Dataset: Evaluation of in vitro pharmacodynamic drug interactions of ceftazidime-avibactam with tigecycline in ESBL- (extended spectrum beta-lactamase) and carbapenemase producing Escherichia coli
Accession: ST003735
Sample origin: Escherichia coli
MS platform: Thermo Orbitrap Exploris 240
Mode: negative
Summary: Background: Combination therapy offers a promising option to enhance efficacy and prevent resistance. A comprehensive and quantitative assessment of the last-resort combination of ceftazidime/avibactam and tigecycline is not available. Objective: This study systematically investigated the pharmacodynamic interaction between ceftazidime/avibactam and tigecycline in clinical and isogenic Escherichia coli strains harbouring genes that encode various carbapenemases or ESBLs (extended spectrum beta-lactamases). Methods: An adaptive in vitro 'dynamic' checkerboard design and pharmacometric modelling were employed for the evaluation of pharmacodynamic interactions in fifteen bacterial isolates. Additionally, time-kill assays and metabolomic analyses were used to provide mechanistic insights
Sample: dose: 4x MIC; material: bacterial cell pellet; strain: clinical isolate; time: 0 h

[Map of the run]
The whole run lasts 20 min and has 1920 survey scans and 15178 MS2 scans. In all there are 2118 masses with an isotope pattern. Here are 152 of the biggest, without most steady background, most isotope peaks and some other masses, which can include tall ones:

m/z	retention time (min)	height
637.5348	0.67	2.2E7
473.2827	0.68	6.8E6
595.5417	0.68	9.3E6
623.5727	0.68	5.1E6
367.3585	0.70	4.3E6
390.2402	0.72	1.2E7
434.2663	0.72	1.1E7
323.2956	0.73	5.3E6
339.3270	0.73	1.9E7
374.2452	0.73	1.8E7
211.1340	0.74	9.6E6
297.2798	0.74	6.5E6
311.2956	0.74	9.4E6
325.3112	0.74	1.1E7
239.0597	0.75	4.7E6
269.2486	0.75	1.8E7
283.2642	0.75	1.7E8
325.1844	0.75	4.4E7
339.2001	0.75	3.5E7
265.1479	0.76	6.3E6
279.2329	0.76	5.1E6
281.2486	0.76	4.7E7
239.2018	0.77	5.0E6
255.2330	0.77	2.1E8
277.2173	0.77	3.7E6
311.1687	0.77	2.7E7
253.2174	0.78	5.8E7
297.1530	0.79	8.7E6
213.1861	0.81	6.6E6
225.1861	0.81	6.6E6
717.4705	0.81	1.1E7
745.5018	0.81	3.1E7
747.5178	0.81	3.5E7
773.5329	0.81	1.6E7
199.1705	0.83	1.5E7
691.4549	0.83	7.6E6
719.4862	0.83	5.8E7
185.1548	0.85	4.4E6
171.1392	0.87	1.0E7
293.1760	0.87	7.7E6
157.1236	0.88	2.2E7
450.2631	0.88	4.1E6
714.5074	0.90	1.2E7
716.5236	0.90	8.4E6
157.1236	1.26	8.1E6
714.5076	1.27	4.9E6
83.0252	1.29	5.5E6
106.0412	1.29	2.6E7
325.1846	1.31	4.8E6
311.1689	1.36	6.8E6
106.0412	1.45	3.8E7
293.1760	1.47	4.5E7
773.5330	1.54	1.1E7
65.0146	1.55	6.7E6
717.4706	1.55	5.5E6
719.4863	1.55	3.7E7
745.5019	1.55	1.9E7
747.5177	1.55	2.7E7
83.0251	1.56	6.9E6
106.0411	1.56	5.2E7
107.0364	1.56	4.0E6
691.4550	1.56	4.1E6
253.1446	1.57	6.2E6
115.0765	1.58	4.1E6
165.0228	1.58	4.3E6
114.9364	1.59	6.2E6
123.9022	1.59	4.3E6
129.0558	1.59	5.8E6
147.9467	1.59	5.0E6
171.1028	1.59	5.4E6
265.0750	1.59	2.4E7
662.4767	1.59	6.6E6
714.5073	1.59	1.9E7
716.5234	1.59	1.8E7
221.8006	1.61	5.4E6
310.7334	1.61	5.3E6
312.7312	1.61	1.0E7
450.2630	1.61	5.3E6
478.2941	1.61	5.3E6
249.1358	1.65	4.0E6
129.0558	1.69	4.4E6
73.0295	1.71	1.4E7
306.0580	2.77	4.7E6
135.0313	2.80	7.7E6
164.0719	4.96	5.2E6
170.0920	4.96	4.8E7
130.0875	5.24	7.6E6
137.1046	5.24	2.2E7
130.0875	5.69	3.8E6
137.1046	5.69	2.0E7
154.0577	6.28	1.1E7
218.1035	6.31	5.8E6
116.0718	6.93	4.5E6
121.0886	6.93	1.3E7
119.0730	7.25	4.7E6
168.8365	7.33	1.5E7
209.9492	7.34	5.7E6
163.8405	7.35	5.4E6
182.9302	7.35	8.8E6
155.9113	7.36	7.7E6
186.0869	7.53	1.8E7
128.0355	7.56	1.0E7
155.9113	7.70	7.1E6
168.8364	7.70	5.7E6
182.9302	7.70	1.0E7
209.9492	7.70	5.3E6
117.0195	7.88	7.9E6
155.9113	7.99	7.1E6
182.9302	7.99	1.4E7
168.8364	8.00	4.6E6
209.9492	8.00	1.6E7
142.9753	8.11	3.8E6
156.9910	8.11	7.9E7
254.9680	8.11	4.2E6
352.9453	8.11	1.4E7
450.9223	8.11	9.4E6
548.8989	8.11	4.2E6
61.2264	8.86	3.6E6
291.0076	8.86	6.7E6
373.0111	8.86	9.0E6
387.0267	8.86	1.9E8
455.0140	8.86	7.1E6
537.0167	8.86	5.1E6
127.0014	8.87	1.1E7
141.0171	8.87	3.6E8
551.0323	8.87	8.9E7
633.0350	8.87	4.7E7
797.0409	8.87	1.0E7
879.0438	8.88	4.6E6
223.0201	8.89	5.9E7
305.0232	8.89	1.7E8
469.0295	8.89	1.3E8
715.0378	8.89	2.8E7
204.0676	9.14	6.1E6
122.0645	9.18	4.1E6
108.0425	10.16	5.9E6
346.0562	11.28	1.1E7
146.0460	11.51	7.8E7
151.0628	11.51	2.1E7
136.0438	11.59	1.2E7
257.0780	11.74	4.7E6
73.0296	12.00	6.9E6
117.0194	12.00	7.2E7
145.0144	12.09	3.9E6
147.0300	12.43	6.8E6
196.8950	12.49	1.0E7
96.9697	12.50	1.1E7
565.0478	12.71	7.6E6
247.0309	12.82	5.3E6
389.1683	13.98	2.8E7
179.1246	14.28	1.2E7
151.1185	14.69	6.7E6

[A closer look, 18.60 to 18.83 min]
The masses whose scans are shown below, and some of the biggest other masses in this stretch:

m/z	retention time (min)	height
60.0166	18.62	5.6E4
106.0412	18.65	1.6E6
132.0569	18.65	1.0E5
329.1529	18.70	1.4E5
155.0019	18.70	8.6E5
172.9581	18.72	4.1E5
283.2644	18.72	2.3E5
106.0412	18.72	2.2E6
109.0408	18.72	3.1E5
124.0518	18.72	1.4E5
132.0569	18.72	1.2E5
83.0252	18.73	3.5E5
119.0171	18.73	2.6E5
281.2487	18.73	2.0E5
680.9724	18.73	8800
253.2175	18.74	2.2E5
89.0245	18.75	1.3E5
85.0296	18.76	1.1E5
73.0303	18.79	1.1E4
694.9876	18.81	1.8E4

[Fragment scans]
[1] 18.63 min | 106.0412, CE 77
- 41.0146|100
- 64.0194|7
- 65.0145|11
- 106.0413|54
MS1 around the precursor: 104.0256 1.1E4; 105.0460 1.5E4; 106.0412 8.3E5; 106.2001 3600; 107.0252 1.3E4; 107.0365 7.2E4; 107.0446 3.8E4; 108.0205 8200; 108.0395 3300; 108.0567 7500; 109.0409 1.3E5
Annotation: Likely formula C5H5N3 ([M-H]-, ion C5H4N3-).
Assigned peaks: 106.0413 C5H4N3- precursor; 65.0145 C3HN2- (loss of C2H3N); 64.0194 C4H2N- (loss of CH2N2)
Possible structures for C5H5N3 [M-H]- (probability): 5-ethynyl-1H-imidazol-2-amine, C#Cc1cnc(N)[nH]1: 0.10; CC(CC#N)=NC#N (in silico): 0.04; other: 0.86

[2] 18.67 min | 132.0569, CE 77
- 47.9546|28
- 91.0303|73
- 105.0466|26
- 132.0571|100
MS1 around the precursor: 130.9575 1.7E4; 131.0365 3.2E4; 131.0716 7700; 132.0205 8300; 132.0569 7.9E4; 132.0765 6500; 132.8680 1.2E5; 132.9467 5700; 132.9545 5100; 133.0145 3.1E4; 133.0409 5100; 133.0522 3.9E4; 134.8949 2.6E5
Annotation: Likely formula C7H7N3 ([M-H]-, ion C7H6N3-).
Assigned peaks: 132.0571 C7H6N3- precursor; 105.0466 C6H5N2- (loss of HCN); 91.0303 C5H3N2- (loss of C2H3N)
Possible structures for C7H7N3 [M-H]- (probability): 3-(5-methyl-1H-imidazol-4-yl)prop-2-enenitrile, Cc1[nH]cnc1C=CC#N: 0.14; 4-(1H-imidazol-5-yl)but-3-enenitrile, N#CCC=Cc1cnc[nH]1: 0.06; 4-(1H-pyrazol-5-yl)but-3-enenitrile, N#CCC=Cc1ccn[nH]1: 0.03; other: 0.77

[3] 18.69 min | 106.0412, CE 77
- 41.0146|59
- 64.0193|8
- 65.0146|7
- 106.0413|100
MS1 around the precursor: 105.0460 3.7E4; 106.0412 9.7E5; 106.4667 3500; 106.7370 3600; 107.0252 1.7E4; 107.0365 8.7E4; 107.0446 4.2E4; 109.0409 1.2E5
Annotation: Likely formula C5H5N3 ([M-H]-, ion C5H4N3-).
Assigned peaks: 106.0413 C5H4N3- precursor; 65.0146 C3HN2- (loss of C2H3N); 64.0193 C4H2N- (loss of CH2N2)
Possible structures for C5H5N3 [M-H]- (probability): 5-ethynyl-1H-imidazol-2-amine, C#Cc1cnc(N)[nH]1: 0.10; CC(CC#N)=NC#N (in silico): 0.04; other: 0.86

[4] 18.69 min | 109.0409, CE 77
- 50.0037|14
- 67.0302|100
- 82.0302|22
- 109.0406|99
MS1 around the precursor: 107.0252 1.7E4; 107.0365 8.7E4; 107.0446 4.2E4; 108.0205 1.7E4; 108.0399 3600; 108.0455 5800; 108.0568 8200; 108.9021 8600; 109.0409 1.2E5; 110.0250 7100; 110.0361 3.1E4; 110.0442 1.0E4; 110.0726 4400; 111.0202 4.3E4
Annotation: Likely formula C5H6N2O ([M-H]-, ion C5H5N2O-).
Assigned peaks: 109.0406 C5H5N2O- precursor; 82.0302 C4H4NO- (loss of HCN); 67.0302 C3H3N2- (loss of C2H2O); 50.0037 C3N- (loss of C2H5NO)
Possible structures for C5H6N2O [M-H]- (probability): N-[(Z)-2-cyanoethenyl]acetamide, CC(=O)NC=CC#N: 0.31; N-(1-cyanoethenyl)acetamide, C=C(C#N)NC(C)=O: 0.12; 1-Acetylimidazole, CC(=O)n1ccnc1: 0.04; other: 0.53

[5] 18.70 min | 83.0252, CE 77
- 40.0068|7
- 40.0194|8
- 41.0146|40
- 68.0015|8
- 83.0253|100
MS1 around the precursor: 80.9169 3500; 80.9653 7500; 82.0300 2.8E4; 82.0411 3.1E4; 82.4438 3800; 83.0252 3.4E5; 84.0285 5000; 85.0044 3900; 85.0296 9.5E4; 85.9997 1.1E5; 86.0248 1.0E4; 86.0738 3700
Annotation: Likely formula C3H4N2O ([M-H]-, ion C3H3N2O-).
Assigned peaks: 83.0253 C3H3N2O- precursor; 68.0015 C2N2O-•; 40.0194 C2H2N- (loss of HNCO)
Possible structures for C3H4N2O [M-H]- (probability): N-cyanoacetamide, CC(=O)NC#N: 0.43; other: 0.57

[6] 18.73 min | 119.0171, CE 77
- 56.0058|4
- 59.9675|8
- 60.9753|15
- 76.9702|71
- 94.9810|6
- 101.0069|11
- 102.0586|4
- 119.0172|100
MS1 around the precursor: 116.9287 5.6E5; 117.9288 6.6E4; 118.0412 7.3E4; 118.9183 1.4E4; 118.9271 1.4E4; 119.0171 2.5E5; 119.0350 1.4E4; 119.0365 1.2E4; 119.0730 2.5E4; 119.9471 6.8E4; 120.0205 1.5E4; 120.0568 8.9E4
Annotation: Best ion formula, uncertain: C4H7O2S-. Likely class: Sulfonyls.
Assigned peaks: 119.0172 C4H7O2S- precursor; 101.0069 C4H5OS- (loss of H2O); 76.9702 CHO2S- (loss of C3H6); 60.9753 CHOS- (loss of C3H6O)

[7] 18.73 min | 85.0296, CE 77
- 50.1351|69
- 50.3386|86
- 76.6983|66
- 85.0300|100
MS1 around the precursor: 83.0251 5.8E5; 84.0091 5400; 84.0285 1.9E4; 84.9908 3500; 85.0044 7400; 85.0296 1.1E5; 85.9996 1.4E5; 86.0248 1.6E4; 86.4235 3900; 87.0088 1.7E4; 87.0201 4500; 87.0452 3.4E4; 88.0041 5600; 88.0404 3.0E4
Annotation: The ion is C4H5O2-. This scan alone may not settle the call. Much of the strong signal is not assigned to this ion.

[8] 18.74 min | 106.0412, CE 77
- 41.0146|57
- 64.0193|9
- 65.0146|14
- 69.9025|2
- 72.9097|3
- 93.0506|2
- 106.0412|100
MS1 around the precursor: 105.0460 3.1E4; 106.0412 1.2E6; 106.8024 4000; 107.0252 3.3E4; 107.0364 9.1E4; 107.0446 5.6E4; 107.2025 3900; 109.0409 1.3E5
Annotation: Likely formula C5H5N3 ([M-H]-, ion C5H4N3-).
Assigned peaks: 106.0412 C5H4N3- precursor; 65.0146 C3HN2- (loss of C2H3N); 64.0193 C4H2N- (loss of CH2N2)
Possible structures for C5H5N3 [M-H]- (probability): 5-ethynyl-1H-imidazol-2-amine, C#Cc1cnc(N)[nH]1: 0.10; CC(CC#N)=NC#N (in silico): 0.04; other: 0.86

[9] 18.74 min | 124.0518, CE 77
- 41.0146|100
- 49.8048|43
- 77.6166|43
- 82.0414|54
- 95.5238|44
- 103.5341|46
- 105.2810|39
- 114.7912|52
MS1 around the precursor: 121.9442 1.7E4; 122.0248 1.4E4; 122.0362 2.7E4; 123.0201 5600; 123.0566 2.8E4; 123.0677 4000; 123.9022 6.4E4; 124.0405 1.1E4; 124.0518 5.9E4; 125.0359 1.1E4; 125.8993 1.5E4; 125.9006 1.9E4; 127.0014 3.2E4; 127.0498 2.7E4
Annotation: Likely formula C5H7N3O ([M-H]-, ion C5H6N3O-). The spectrum may be mixed.

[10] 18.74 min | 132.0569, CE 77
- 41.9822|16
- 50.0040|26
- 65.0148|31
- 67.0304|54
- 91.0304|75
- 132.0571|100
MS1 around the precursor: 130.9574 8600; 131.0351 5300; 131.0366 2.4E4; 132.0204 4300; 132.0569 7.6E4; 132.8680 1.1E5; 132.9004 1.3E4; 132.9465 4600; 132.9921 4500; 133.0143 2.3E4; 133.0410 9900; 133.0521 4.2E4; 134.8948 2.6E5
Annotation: Likely formula C7H7N3 ([M-H]-, ion C7H6N3-).
Assigned peaks: 132.0571 C7H6N3- precursor; 91.0304 C5H3N2- (loss of C2H3N); 67.0304 C3H3N2- (loss of C4H3N); 65.0148 C3HN2- (loss of C4H5N); 50.0040 C3N- (loss of C4H6N2)

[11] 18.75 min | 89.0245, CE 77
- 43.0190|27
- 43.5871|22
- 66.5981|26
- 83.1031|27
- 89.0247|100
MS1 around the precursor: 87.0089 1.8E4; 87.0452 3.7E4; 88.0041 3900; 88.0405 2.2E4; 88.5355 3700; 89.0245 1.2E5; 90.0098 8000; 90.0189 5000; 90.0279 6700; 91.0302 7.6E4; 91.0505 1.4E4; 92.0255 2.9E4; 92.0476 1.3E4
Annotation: The ion is C3H5O3-. This scan alone may not settle the call.

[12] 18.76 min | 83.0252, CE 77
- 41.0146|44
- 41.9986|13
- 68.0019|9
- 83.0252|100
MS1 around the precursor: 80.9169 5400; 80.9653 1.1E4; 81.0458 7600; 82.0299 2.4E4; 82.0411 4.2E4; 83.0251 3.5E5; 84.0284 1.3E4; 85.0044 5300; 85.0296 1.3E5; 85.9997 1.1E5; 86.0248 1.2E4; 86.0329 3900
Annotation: Likely formula C3H4N2O ([M-H]-, ion C3H3N2O-).
Assigned peaks: 83.0252 C3H3N2O- precursor; 68.0019 C2N2O-•; 41.9986 CNO- (loss of C2H3N)
Possible structures for C3H4N2O [M-H]- (probability): N-cyanoacetamide, CC(=O)NC#N: 0.37; other: 0.63

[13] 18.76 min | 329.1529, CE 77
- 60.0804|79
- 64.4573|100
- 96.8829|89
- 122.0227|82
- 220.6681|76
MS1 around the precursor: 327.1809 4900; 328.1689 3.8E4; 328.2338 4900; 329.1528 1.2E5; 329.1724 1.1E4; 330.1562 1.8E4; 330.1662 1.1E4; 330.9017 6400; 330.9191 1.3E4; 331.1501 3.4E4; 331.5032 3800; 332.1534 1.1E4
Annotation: Best ion formula, uncertain: C17H26ClO4-. This scan alone may not settle the call. Much of the strong signal is not assigned to this ion.

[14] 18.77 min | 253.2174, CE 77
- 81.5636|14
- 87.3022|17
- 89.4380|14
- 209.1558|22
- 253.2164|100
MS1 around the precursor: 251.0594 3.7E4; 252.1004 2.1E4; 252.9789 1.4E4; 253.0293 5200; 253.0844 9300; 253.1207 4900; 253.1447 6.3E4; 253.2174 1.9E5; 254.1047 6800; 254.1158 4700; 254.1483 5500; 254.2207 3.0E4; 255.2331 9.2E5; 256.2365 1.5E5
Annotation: The ion is C16H29O2-. This scan alone may not settle the call.

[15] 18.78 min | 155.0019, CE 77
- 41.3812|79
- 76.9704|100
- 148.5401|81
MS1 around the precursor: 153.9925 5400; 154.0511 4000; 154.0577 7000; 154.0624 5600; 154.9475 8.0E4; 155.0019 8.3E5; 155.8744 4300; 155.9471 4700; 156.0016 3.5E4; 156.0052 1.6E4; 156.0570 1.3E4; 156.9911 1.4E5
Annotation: The ion is C3H7O5S-. This scan alone may not settle the call.

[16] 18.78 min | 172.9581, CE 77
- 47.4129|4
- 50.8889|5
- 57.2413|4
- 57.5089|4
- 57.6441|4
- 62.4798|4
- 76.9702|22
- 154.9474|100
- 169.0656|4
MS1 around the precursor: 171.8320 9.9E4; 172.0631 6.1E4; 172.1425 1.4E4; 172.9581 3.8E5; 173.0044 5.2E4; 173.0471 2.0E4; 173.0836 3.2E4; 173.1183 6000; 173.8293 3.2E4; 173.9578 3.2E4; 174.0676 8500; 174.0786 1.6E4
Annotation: Best ion formula, uncertain: C2H5O5S2-. This scan alone may not settle the call.
Assigned peaks: 154.9474 C2H3O4S2- (loss of H2O); 76.9702 CHO2S- (loss of CH4O3S)

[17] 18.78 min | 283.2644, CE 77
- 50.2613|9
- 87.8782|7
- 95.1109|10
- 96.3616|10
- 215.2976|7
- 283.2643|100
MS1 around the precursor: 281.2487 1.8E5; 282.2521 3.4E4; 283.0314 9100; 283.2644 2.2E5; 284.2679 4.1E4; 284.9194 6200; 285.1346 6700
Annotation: The ion is C18H35O2-. This scan alone may not settle the call.

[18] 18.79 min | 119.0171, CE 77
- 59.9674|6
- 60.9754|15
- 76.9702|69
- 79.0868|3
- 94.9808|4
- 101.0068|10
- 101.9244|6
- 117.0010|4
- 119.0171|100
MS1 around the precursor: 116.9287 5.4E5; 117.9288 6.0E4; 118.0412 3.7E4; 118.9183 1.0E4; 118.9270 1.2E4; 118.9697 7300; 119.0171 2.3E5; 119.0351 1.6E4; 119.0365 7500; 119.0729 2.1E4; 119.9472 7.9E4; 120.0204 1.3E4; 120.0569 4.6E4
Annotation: Best ion formula, uncertain: C4H7O2S-. Likely class: Sulfonyls.
Assigned peaks: 119.0171 C4H7O2S- precursor; 101.0068 C4H5OS- (loss of H2O); 76.9702 CHO2S- (loss of C3H6); 60.9754 CHOS- (loss of C3H6O)

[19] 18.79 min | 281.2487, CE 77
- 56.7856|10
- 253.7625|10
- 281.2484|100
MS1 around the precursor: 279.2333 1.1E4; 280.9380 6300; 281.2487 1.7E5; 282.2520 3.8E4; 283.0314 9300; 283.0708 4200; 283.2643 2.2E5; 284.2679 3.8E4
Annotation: The ion is C18H33O2-. This scan alone may not settle the call.

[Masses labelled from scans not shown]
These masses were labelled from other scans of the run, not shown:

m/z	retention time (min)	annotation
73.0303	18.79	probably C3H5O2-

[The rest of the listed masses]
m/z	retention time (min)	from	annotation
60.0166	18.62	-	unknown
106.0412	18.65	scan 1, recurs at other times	probably C5H5N3 [M-H]- (perhaps background, or a peak's tail)
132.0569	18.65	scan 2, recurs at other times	probably C7H7N3 [M-H]- (perhaps background, or a peak's tail)
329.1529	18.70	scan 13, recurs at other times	tentatively C17H26ClO4- (the spectrum may be mixed) (perhaps background, or a peak's tail)
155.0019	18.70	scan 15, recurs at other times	probably C3H7O5S- (perhaps background, or a peak's tail)
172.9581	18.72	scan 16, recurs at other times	tentatively C2H5O5S2- (perhaps background, or a peak's tail)
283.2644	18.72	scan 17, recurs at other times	probably C18H35O2- (perhaps background, or a peak's tail)
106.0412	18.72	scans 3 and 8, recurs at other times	probably C5H5N3 [M-H]- (perhaps background, or a peak's tail)
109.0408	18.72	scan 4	probably C5H6N2O [M-H]-
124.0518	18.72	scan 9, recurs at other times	probably C5H7N3O [M-H]- (the spectrum may be mixed) (perhaps background, or a peak's tail)
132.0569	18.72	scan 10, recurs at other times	probably C7H7N3 [M-H]- (perhaps background, or a peak's tail)
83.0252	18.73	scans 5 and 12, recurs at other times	probably C3H4N2O [M-H]- (perhaps background, or a peak's tail)
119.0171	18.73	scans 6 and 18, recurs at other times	tentatively C4H7O2S- (perhaps background, or a peak's tail)
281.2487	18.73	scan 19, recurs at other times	probably C18H33O2- (perhaps background, or a peak's tail)
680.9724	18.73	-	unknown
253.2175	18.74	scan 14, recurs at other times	probably C16H29O2- (perhaps background, or a peak's tail)
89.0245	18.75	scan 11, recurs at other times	probably C3H5O3- (perhaps background, or a peak's tail)
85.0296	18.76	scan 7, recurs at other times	probably C4H5O2- (the spectrum may be mixed) (perhaps background, or a peak's tail)
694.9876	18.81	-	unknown